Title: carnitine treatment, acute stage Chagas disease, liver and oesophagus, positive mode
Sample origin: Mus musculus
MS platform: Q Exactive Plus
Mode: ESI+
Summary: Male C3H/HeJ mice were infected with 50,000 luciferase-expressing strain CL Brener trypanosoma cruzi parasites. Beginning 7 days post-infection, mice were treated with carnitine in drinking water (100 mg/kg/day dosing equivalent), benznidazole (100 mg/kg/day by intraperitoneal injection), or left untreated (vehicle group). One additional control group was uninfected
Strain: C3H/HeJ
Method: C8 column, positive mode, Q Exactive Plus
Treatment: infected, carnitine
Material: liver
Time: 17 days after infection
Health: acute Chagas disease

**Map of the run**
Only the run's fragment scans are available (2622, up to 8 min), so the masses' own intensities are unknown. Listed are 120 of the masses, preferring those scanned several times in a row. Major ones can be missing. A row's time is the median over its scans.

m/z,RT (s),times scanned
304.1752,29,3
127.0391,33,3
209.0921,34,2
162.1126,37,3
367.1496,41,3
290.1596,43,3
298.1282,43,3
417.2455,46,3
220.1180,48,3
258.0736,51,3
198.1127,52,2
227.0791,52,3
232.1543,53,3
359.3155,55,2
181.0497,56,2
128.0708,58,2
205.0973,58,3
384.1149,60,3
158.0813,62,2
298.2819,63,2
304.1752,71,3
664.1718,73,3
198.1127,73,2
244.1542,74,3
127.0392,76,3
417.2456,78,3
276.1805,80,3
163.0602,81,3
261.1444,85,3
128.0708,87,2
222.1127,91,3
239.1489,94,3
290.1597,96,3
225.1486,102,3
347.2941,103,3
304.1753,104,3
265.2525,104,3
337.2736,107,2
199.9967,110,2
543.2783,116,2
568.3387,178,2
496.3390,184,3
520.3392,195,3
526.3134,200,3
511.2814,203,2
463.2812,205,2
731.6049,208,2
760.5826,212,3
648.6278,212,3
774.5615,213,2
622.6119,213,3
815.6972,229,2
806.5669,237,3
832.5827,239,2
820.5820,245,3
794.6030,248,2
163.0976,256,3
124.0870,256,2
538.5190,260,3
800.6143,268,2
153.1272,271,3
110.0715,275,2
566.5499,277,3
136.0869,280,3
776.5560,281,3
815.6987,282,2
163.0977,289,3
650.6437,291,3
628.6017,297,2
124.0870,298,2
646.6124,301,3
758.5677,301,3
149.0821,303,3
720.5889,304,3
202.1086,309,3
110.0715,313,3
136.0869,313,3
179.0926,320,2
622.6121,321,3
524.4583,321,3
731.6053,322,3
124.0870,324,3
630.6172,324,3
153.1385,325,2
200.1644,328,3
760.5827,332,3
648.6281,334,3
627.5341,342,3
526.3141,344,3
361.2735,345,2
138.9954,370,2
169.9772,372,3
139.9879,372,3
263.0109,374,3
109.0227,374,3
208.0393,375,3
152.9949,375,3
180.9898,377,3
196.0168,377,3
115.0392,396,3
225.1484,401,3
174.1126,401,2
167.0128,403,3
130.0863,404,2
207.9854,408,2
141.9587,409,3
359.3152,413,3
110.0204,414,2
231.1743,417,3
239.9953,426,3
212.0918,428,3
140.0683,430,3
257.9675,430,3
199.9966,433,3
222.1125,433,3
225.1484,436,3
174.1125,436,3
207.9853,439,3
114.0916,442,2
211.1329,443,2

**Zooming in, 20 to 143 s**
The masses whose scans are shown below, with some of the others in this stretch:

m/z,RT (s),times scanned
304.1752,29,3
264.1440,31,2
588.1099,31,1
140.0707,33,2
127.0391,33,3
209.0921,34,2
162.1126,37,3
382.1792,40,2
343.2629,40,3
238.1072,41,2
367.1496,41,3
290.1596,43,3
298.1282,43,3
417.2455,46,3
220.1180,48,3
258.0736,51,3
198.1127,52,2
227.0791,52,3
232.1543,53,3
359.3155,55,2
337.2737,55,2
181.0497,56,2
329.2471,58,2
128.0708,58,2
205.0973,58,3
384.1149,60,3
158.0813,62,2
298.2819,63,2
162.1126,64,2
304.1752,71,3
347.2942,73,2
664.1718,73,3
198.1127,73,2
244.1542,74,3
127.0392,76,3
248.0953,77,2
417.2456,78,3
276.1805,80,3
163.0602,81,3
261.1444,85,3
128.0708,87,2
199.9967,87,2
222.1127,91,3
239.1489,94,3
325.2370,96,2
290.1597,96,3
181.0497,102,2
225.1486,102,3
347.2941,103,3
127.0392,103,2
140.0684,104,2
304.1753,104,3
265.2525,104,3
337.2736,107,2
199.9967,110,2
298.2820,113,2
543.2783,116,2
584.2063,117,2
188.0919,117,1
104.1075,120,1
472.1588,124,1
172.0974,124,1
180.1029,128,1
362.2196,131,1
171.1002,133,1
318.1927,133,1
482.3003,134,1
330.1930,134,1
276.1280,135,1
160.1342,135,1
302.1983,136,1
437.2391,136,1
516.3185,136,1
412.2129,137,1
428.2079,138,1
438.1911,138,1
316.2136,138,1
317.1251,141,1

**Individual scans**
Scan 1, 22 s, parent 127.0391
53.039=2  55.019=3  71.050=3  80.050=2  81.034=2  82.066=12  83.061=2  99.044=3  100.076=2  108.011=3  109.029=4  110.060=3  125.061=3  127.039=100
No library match. No confident formula. Precursor loses H2O to 109.029, CO to 99.044, CH2O2 to 81.034, C2H2O3 to 53.039. Low-mass fragments fit 109.029 C6H5O2+, 99.044 C5H7O2+, 81.034 C5H5O+, 71.050 C4H7O+, 55.019 C3H3O+, 53.039 C4H5+.

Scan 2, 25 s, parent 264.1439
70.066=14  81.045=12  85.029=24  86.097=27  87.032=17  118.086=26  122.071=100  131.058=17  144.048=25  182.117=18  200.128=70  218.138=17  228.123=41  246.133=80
Ion formula probably C11H22NO6+.
Fragment ions:
- 70.066: C4H8N+
- 85.029: C4H5O2+
- 86.097: C5H12N+
- 118.086: C5H12NO2+
- 182.117: C10H16NO2+
- 200.128: C10H18NO3+ (CH2O2 + H2O lost)
- 218.138: C10H20NO4+ (CH2O2 lost)
- 228.123: C11H18NO4+ (2 H2O lost)
- 246.133: C11H20NO5+ (H2O lost)

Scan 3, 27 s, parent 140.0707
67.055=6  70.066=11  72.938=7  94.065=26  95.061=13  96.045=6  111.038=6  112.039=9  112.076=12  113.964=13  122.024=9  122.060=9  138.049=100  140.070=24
Ion formula probably C7H10NO2+. This scan alone may not settle the call.

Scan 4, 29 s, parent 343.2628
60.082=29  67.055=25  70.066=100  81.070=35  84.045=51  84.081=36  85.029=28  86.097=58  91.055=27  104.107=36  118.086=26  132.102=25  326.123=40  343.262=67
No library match. No confident formula. Low-mass fragments fit 118.086 C5H12NO2+, 104.107 C5H14NO+, 91.055 C7H7+, 86.097 C5H12N+, 85.029 C4H5O2+, 84.081 C5H10N+, 84.045 C4H6NO+, 81.070 C6H9+, 70.066 C4H8N+, 67.055 C5H7+, 60.082 C3H10N+.

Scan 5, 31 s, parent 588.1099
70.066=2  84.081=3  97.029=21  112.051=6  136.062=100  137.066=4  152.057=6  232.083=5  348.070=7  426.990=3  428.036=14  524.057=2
Tentatively CCOC1OC(COP(=O)(O)OP(=O)(O)OCC2OC(n3cnc4c(N)ncnc43)C(O)C2O)C(O)C1O or a related isomer (C17H27N5O14P2, [M+H]+).
Fragment ions:
- 97.029: C5H5O2+
- 112.051: C4H6N3O+

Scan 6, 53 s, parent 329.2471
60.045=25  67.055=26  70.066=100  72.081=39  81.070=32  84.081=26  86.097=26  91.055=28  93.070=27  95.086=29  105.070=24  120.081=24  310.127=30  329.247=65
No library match. No confident formula. Low-mass fragments fit 120.081 C8H10N+, 105.070 C8H9+, 95.086 C7H11+, 93.070 C7H9+, 91.055 C7H7+, 86.097 C5H12N+, 84.081 C5H10N+, 81.070 C6H9+, 72.081 C4H10N+, 70.066 C4H8N+, 67.055 C5H7+, 60.045 C2H6NO+.

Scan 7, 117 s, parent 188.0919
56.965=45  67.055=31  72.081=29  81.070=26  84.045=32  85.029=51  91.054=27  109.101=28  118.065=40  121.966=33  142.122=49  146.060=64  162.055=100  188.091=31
Ion formula probably C8H14NO4+.

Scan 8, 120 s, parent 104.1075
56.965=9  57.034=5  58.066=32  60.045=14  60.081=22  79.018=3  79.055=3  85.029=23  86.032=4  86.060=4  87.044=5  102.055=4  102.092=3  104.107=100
Ion formula probably C5H14NO+.
Fragment ions:
- 57.034: C3H5O+
- 58.066: C3H8N+ (C2H6O lost)
- 60.045: C2H6NO+ (C3H8 lost)
- 60.081: C3H10N+ (C2H4O lost)
- 104.107: C5H14NO+ (precursor)

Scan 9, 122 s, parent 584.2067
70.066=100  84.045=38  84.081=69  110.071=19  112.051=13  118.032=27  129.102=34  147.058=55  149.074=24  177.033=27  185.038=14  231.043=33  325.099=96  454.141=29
Ion formula probably C21H38N5O10S2+.
Fragment ions:
- 70.066: C4H8N+
- 84.045: C4H6NO+
- 84.081: C5H10N+
- 110.071: C5H8N3+
- 112.051: C4H6N3O+
- 118.032: C4H8NOS+
- 129.102: C6H13N2O+
- 147.058: C5H11N2OS+
- 149.074: C5H13N2OS+
- 185.038: C7H9N2O2S+
Possible structures for C21H37N5O10S2 [M+H]+ (probability):
- CC(C)(CO)C(O)C(=O)NCCC(=O)NCCSSCC(NC(=O)CCC(N)C(=O)O)C(=O)NCC(=O)O (in silico), p=16%
- none of these, p=84%

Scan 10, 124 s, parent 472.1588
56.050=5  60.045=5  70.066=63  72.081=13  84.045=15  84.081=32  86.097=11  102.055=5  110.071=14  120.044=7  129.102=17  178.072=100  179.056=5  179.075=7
Ion formula probably C20H22N7O7+. This scan alone may not settle the call.
Fragment ions:
- 56.050: C3H6N+
- 60.045: C2H6NO+
- 70.066: C4H8N+
- 72.081: C4H10N+
- 84.045: C4H6NO+
- 84.081: C5H10N+
- 86.097: C5H12N+
- 102.055: C4H8NO2+
- 110.071: C5H8N3+
- 120.044: C7H6NO+
- 129.102: C6H13N2O+
Possible structures for C20H21N7O7 [M+H]+ (probability):
- 10-Formyldihydrofolate, Nc1nc2c(c(=O)[nH]1)N=C(CN(C=O)c1ccc(C(=O)NC(CCC(=O)O)C(=O)O)cc1)CN2, p=41%
- Nc1nc2c(c(=O)[nH]1)N=C(CNc1ccc(C(=O)NC(CCC(=O)OC=O)C(=O)O)cc1)CN2, p=5%
- Nc1nc2c(c(=O)[nH]1)N(C=O)C(CNc1ccc(C(=O)NC(CCC(=O)O)C(=O)O)cc1)C=N2, p=3%
- Nc1nc2c(c(=O)[nH]1)N=C(CNc1ccc(C(=O)N(C=O)C(CCC(=O)O)C(=O)O)cc1)CN2, p=3%
- none of these, p=48%

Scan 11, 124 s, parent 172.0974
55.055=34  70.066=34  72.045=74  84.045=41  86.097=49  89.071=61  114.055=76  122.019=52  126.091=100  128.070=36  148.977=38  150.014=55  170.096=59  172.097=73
C8H14NO3+; most likely C8H13NO3 as [M+H]+. No structure assigned.
Fragment ions:
- 55.055: C4H7+
- 70.066: C4H8N+
- 72.045: C3H6NO+
- 84.045: C4H6NO+ (C4H8O2 lost)
- 86.097: C5H12N+ (C3H2O3 lost)
- 114.055: C5H8NO2+ (C3H6O lost)
- 126.091: C7H12NO+ (CH2O2 lost)
- 128.070: C6H10NO2+ (C2H4O lost)
- 172.097: C8H14NO3+ (precursor)

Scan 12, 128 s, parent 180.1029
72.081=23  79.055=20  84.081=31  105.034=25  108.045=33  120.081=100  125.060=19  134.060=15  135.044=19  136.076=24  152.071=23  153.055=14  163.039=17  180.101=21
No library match. No confident formula. Low-mass fragments fit 120.081 C8H10N+, 108.045 C6H6NO+, 84.081 C5H10N+, 79.055 C6H7+, 72.081 C4H10N+.

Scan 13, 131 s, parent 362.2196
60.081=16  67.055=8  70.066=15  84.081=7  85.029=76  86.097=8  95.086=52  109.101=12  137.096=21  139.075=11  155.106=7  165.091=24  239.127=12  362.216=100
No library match. No confident formula. Low-mass fragments fit 109.101 C8H13+, 95.086 C7H11+, 86.097 C5H12N+, 85.029 C4H5O2+, 84.081 C5H10N+, 70.066 C4H8N+, 67.055 C5H7+, 60.081 C3H10N+.

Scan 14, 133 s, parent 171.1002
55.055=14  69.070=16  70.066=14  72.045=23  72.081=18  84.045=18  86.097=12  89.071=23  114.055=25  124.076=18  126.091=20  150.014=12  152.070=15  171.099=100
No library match. No confident formula. Low-mass fragments fit 124.076 C7H10NO+, 114.055 C5H8NO2+, 69.070 C5H9+.

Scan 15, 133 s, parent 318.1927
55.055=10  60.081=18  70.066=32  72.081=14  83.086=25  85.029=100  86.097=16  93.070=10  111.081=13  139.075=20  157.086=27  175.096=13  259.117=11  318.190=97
A weak lead: CAR 8:1;O2, C15H27NO6, [M+H]+.
Fragment ions:
- 55.055: C4H7+
- 60.081: C3H10N+
- 70.066: C4H8N+
- 72.081: C4H10N+
- 83.086: C6H11+
- 85.029: C4H5O2+
- 86.097: C5H12N+
- 93.070: C7H9+
- 111.081: C7H11O+
- 139.075: C8H11O2+
- 157.086: C8H13O3+
- 175.096: C8H15O4+
- 259.117: C12H19O6+ (C3H9N lost)
- 318.190: C15H28NO6+ (precursor)

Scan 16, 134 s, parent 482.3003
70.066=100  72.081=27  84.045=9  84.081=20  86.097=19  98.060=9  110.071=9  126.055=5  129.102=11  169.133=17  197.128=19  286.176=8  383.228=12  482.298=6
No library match. Ranked ion formulas (unconfirmed): C28H40N3O4+, score 0.38. Low-mass fragments fit 110.071 C5H8N3+, 98.060 C5H8NO+, 86.097 C5H12N+, 84.081 C5H10N+, 84.045 C4H6NO+, 72.081 C4H10N+, 70.066 C4H8N+.

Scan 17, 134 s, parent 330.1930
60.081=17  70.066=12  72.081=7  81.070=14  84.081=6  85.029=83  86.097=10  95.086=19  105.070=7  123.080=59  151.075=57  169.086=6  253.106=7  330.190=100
Ion formula C16H28NO6+; adduct and structure open.
Fragment ions:
- 60.081: C3H10N+
- 70.066: C4H8N+
- 72.081: C4H10N+
- 81.070: C6H9+
- 84.081: C5H10N+
- 85.029: C4H5O2+
- 86.097: C5H12N+
- 95.086: C7H11+
- 105.070: C8H9+
- 123.080: C8H11O+
- 151.075: C9H11O2+
- 169.086: C9H13O3+
- 253.106: C13H17O5+
- 330.190: C16H28NO6+ (precursor)

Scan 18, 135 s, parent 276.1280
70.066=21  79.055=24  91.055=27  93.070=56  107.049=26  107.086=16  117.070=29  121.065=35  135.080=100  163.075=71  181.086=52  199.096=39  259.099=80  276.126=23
Ion formula probably C12H22NO4S+.
Fragment ions:
- 79.055: C6H7+
- 91.055: C7H7+
- 93.070: C7H9+
- 107.049: C7H7O+
- 107.086: C8H11+
- 117.070: C9H9+
- 121.065: C8H9O+
- 135.080: C9H11O+
- 163.075: C10H11O2+
- 181.086: C10H13O3+
- 199.096: C10H15O4+ (C2H7NS lost)
- 259.099: C12H19O4S+ (NH3 lost)
- 276.126: C12H22NO4S+ (precursor)

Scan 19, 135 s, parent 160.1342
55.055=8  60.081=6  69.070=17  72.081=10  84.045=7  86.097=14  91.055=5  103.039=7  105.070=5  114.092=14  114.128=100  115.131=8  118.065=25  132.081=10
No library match. No confident formula. Precursor loses C3H9NO2 to 69.070. Low-mass fragments fit 114.128 C7H16N+, 114.092 C6H12NO+, 86.097 C5H12N+, 72.081 C4H10N+, 69.070 C5H9+, 60.081 C3H10N+, 55.055 C4H7+.

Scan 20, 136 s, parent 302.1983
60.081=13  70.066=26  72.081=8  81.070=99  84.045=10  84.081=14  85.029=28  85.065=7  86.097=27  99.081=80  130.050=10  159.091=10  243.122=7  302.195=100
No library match. Ranked ion formulas (unconfirmed): C14H29N3O2P+, score 0.26. Low-mass fragments fit 99.081 C6H11O+, 86.097 C5H12N+, 85.065 C5H9O+, 85.029 C4H5O2+, 84.081 C5H10N+, 84.045 C4H6NO+, 81.070 C6H9+, 72.081 C4H10N+, 70.066 C4H8N+, 60.081 C3H10N+.

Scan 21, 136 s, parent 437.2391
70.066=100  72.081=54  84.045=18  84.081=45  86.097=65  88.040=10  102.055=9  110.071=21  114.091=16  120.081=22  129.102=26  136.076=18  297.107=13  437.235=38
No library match. Ranked ion formulas (unconfirmed): C21H33N4O6+, score 0.17. Low-mass fragments fit 120.081 C8H10N+, 114.091 C6H12NO+, 110.071 C5H8N3+, 102.055 C4H8NO2+, 88.040 C3H6NO2+, 86.097 C5H12N+, 84.081 C5H10N+, 84.045 C4H6NO+, 72.081 C4H10N+, 70.066 C4H8N+.

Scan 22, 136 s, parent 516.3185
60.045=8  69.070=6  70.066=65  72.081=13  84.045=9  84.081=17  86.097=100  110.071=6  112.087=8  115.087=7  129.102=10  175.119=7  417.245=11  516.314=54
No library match. No confident formula. Low-mass fragments fit 115.087 C5H11N2O+, 112.087 C5H10N3+, 110.071 C5H8N3+, 86.097 C5H12N+, 84.081 C5H10N+, 84.045 C4H6NO+, 72.081 C4H10N+, 70.066 C4H8N+, 69.070 C5H9+, 60.045 C2H6NO+.

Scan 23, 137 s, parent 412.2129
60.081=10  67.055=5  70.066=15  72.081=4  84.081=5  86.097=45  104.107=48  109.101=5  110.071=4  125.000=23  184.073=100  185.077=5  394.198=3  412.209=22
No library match. No confident formula. Low-mass fragments fit 104.107 C5H14NO+, 86.097 C5H12N+, 84.081 C5H10N+, 70.066 C4H8N+, 67.055 C5H7+, 60.081 C3H10N+.

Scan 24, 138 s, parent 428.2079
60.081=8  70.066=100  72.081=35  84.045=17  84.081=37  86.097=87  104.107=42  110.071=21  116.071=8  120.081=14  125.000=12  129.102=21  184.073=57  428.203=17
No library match. No confident formula. Low-mass fragments fit 120.081 C8H10N+, 116.071 C5H10NO2+, 110.071 C5H8N3+, 104.107 C5H14NO+, 86.097 C5H12N+, 84.081 C5H10N+, 84.045 C4H6NO+, 72.081 C4H10N+, 70.066 C4H8N+, 60.081 C3H10N+.

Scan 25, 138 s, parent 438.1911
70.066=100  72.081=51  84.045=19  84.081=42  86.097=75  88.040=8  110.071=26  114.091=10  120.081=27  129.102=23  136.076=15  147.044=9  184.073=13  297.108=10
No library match. No confident formula. Low-mass fragments fit 120.081 C8H10N+, 114.091 C6H12NO+, 110.071 C5H8N3+, 88.040 C3H6NO2+, 86.097 C5H12N+, 84.081 C5H10N+, 84.045 C4H6NO+, 72.081 C4H10N+, 70.066 C4H8N+.

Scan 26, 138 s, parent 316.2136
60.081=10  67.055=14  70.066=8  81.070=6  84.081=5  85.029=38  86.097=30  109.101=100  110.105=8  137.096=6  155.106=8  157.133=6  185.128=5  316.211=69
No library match. No confident formula. Low-mass fragments fit 109.101 C8H13+, 86.097 C5H12N+, 85.029 C4H5O2+, 81.070 C6H9+, 70.066 C4H8N+, 67.055 C5H7+, 60.081 C3H10N+.

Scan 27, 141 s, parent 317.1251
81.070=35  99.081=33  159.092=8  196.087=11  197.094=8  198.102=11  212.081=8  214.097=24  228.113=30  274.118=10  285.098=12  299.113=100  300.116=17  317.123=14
C15H17N4O4+; most likely C15H16N4O4 as [M+H]+. No structure assigned. This scan alone may not settle the call.
Fragment ions:
- 81.070: C6H9+
- 99.081: C6H11O+
- 159.092: C10H11N2+
- 196.087: C12H10N3+
- 198.102: C12H12N3+
- 212.081: C12H10N3O+
- 214.097: C12H12N3O+
- 228.113: C13H14N3O+ (C2H3NO3 lost)
- 274.118: C14H16N3O3+ (HNCO lost)
- 285.098: C14H13N4O3+ (CH4O lost)
- 299.113: C15H15N4O3+ (H2O lost)
- 317.123: C15H17N4O4+ (precursor)

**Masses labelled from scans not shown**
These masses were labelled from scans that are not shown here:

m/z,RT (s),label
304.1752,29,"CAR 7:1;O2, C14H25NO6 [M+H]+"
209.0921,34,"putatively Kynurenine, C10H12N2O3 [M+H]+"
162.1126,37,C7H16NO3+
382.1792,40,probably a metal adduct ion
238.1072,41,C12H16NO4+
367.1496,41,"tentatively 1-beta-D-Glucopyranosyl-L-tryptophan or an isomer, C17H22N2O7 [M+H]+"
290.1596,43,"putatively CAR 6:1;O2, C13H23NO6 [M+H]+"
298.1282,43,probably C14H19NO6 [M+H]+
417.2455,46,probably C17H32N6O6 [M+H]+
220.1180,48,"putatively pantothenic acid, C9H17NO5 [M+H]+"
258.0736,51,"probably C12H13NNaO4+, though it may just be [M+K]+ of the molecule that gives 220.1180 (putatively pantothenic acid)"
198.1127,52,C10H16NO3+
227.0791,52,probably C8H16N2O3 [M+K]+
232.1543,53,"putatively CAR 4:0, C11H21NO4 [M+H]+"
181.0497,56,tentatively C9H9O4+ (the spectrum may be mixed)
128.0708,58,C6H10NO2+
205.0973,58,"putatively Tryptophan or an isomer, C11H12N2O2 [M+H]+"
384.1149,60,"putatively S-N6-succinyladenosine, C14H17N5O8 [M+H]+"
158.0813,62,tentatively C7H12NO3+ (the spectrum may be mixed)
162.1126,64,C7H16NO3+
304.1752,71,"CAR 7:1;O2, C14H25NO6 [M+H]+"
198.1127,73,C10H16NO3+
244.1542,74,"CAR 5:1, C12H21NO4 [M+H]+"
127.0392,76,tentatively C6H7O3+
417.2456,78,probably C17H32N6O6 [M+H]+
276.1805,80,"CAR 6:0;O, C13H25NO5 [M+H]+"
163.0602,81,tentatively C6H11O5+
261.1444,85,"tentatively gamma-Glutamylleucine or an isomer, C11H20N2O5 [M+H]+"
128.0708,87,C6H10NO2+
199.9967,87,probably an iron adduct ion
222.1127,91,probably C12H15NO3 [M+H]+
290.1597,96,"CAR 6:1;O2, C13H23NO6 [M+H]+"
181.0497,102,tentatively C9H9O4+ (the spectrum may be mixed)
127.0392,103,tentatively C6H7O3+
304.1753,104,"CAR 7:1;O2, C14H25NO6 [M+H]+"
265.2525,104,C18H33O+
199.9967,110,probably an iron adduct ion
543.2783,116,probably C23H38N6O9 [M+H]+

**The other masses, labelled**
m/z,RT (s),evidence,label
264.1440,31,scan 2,tentatively C11H22NO6+
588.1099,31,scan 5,"tentatively CCOC1OC(COP(=O)(O)OP(=O)(O)OCC2OC(n3cnc4c(N)ncnc43)C(O)C2O)C(O)C1O or an isomer, C17H27N5O14P2 [M+H]+"
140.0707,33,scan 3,tentatively C7H10NO2+
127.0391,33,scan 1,unknown
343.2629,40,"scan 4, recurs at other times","unknown (perhaps background, or a peak's tail)"
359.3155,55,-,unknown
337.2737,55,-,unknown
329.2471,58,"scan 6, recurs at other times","unknown (perhaps background, or a peak's tail)"
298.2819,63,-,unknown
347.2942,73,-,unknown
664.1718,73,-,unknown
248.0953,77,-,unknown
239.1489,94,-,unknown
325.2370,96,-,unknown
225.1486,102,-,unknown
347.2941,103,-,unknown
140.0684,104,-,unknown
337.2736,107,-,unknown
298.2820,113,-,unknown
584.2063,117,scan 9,tentatively C21H38N5O10S2+
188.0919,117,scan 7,tentatively C8H14NO4+
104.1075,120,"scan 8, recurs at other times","tentatively C5H14NO+ (perhaps background, or a peak's tail)"
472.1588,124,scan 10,tentatively C20H22N7O7+
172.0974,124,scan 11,probably C8H13NO3 [M+H]+
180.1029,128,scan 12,unknown
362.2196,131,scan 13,unknown
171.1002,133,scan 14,unknown
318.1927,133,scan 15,"tentatively CAR 8:1;O2, C15H27NO6 [M+H]+"
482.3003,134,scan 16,unknown
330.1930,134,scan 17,C16H28NO6+
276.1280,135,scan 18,tentatively C12H22NO4S+
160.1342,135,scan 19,unknown
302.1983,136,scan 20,unknown
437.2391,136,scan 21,unknown
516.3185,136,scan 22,unknown
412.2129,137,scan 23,unknown
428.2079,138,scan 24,unknown
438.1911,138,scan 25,unknown
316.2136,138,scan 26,unknown
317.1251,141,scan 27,probably C15H16N4O4 [M+H]+